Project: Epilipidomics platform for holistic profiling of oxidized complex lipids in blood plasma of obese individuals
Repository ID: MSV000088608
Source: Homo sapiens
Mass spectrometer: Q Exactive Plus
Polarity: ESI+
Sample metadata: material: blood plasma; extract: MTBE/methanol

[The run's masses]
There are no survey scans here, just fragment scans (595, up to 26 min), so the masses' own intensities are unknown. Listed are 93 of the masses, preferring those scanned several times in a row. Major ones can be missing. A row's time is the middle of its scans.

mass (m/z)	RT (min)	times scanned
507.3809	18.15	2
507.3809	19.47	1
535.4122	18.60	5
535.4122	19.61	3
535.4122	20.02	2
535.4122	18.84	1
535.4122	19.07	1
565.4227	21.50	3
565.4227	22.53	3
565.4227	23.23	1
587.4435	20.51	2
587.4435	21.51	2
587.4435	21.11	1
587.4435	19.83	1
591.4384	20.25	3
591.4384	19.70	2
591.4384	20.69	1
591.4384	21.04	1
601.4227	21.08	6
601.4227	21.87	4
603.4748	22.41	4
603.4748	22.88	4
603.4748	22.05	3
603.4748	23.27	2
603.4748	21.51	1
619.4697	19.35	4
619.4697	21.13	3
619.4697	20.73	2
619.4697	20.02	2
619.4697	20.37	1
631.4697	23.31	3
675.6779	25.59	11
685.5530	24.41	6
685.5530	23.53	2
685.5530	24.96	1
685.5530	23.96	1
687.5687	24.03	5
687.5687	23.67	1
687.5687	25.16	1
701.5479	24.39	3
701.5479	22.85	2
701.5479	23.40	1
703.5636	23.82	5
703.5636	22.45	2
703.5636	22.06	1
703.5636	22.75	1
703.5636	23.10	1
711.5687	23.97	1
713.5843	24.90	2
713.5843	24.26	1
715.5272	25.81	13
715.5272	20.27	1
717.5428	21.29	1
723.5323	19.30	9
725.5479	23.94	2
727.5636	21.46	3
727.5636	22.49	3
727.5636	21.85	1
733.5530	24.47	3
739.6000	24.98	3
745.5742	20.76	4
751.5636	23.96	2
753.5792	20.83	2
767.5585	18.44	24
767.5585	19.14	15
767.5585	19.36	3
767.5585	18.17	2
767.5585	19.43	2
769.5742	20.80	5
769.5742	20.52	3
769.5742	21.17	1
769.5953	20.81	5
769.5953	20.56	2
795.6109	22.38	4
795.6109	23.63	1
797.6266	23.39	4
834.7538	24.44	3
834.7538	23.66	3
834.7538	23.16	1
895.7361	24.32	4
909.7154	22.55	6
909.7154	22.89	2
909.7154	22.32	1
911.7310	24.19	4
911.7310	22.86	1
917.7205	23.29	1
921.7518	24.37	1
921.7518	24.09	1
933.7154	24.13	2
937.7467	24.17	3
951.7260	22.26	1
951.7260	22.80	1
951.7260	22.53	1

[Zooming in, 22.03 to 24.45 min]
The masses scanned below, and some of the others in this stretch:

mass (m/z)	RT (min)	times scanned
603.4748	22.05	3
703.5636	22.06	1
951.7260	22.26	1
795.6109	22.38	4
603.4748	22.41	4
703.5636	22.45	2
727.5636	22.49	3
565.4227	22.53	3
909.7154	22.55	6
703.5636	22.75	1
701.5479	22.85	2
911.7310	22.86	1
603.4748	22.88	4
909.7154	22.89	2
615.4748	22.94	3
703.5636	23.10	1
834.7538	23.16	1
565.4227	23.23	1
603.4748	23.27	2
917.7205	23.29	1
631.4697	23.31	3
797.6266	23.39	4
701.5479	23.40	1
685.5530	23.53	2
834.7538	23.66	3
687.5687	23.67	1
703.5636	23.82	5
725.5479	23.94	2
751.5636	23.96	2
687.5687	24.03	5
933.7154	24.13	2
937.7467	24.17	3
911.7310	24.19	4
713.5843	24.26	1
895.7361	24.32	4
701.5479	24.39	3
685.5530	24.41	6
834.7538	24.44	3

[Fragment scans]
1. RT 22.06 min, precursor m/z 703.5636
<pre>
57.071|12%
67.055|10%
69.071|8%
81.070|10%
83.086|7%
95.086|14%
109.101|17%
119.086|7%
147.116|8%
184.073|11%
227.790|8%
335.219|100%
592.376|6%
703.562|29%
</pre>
Tentative composition C45H76NaO4+.

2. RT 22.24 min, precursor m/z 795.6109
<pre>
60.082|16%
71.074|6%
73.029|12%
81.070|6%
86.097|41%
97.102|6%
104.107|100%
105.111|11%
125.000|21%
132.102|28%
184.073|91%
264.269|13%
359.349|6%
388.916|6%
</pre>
By mass alone: 104.107 C5H14NO+, 97.102 C7H13+, 86.097 C5H12N+, 81.070 C6H9+, 73.029 C3H5O2+. Often a marker: 104.107 (choline); isomers are possible.

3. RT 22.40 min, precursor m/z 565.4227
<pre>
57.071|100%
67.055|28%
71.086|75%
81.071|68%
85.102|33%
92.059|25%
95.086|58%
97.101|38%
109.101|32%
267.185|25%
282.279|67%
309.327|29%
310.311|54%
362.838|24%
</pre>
By mass alone: 97.101 C7H13+, 95.086 C7H11+, 85.102 C6H13+, 81.071 C6H9+.

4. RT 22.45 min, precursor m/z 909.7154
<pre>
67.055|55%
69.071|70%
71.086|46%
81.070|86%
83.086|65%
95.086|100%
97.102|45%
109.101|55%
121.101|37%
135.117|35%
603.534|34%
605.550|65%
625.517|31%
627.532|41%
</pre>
Tentative composition C55H98NaO8+.
Fragment ions:
67.055 C5H7+
69.071 C5H9+
71.086 C5H11+
81.070 C6H9+
83.086 C6H11+
95.086 C7H11+
97.102 C7H13+
109.101 C8H13+
121.101 C9H13+
135.117 C10H15+
603.534 C37H72NaO4+
605.550 C37H74NaO4+

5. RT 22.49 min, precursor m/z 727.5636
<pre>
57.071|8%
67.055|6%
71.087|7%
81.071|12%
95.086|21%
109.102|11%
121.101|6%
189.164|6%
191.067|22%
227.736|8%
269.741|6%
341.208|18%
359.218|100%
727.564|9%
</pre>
By mass alone: 109.102 C8H13+, 95.086 C7H11+, 81.071 C6H9+.

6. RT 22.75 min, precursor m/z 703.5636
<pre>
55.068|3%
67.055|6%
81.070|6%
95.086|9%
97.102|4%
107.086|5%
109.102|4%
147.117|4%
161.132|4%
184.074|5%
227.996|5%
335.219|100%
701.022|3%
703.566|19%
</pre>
Tentative composition C45H76NaO4+.

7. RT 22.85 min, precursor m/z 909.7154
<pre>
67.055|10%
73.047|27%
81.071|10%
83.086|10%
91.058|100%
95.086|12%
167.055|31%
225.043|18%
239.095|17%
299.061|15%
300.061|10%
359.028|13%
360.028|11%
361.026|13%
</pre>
By mass alone: 95.086 C7H11+, 83.086 C6H11+, 81.071 C6H9+, 67.055 C5H7+.

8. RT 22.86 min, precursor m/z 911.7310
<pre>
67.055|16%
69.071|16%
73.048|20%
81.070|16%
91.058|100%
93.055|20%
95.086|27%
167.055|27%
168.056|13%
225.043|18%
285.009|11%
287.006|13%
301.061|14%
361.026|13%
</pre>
By mass alone: 95.086 C7H11+, 93.055 C3H9O3+, 81.070 C6H9+.

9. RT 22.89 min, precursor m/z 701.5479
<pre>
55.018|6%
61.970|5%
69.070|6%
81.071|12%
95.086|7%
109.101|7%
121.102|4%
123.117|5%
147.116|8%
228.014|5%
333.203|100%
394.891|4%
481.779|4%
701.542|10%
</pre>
By mass alone: 109.101 C8H13+, 95.086 C7H11+, 69.070 C5H9+, 55.018 C3H3O+.

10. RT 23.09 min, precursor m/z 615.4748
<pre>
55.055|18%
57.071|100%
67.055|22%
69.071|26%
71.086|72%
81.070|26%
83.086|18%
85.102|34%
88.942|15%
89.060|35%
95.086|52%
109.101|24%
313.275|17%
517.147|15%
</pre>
By mass alone: 95.086 C7H11+, 89.060 C4H9O2+, 85.102 C6H13+, 83.086 C6H11+, 81.070 C6H9+, 71.086 C5H11+, 69.071 C5H9+, 67.055 C5H7+. Often a marker: 89.060 (polyethylene glycol unit); isomers are possible.

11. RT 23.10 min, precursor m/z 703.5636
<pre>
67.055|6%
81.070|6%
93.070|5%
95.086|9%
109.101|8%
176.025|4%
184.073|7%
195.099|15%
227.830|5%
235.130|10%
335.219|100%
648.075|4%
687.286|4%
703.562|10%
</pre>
By mass alone: 109.101 C8H13+, 95.086 C7H11+, 93.070 C7H9+, 81.070 C6H9+.

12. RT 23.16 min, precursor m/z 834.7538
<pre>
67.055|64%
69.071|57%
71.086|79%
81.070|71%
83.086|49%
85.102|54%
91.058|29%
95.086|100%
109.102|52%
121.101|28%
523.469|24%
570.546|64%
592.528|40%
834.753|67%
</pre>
Likely formula C52H96O6 ([M+NH4]+, ion C52H100NO6+). Class: Glycerolipids.
Fragment ions:
67.055 C5H7+
69.071 C5H9+
71.086 C5H11+
81.070 C6H9+
83.086 C6H11+
85.102 C6H13+
95.086 C7H11+
109.102 C8H13+
121.101 C9H13+
834.753 precursor

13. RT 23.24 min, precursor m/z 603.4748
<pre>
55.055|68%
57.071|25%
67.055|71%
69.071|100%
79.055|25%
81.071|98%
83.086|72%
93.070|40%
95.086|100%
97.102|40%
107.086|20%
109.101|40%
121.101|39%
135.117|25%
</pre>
By mass alone: 135.117 C10H15+, 109.101 C8H13+, 107.086 C8H11+, 97.102 C7H13+, 95.086 C7H11+, 93.070 C7H9+, 83.086 C6H11+, 81.071 C6H9+, 79.055 C6H7+, 69.071 C5H9+.

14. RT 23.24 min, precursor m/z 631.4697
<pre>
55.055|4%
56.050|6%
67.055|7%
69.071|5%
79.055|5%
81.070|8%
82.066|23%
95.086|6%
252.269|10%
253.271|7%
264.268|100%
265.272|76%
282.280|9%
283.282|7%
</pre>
By mass alone: 95.086 C7H11+, 82.066 C5H8N+, 81.070 C6H9+, 79.055 C6H7+, 67.055 C5H7+.

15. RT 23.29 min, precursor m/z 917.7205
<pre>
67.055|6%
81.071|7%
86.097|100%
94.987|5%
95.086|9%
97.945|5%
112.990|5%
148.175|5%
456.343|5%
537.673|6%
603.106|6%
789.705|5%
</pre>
By mass alone: 95.086 C7H11+, 86.097 C5H12N+, 81.071 C6H9+, 67.055 C5H7+. Often a marker: 86.097 (leucine or isoleucine immonium); isomers are possible.

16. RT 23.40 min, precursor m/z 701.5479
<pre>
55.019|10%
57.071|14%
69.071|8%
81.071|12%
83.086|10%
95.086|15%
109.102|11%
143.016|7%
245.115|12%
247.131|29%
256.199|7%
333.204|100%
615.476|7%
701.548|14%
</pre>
Tentative composition C45H74NaO4+.
Fragment ions:
55.019 C3H3O+
57.071 C4H9+
69.071 C5H9+
81.071 C6H9+
83.086 C6H11+
95.086 C7H11+
109.102 C8H13+
245.115 C13H18NaO3+
247.131 C13H20NaO3+
615.476 C40H64NaO3+ loss of C5H10O
701.548 precursor

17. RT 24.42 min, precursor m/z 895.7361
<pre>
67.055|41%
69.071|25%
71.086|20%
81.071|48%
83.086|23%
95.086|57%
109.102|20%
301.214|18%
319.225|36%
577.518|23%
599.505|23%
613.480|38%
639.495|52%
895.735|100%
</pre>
Tentative composition C55H100NaO7+.
Fragment ions:
67.055 C5H7+
69.071 C5H9+
71.086 C5H11+
81.071 C6H9+
83.086 C6H11+
95.086 C7H11+
109.102 C8H13+
577.518 C35H70NaO4+
895.735 precursor

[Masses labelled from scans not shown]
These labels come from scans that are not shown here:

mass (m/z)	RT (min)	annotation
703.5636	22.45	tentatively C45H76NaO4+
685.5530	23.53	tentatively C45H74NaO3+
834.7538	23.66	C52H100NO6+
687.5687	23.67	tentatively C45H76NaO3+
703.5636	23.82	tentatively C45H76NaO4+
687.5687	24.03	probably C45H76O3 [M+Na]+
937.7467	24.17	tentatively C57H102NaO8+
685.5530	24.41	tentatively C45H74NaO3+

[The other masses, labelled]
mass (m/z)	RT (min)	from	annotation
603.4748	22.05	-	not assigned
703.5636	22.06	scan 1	tentatively C45H76NaO4+
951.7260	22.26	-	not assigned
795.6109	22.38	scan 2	not assigned
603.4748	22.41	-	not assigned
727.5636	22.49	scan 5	not assigned
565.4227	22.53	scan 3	not assigned
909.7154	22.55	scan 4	tentatively C55H98NaO8+
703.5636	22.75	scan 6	tentatively C45H76NaO4+
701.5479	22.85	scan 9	not assigned
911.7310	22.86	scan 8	not assigned
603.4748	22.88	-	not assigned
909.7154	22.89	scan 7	not assigned
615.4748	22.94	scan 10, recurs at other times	not assigned (perhaps background, or a peak's tail)
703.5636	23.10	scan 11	not assigned
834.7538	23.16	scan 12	probably C52H96O6 [M+NH4]+
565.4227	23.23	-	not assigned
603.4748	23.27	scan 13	not assigned
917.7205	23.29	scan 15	not assigned
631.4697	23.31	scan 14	not assigned
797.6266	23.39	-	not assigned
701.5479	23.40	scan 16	tentatively C45H74NaO4+
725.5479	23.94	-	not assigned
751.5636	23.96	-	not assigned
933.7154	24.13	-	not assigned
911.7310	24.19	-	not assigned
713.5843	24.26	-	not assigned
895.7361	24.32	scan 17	tentatively C55H100NaO7+
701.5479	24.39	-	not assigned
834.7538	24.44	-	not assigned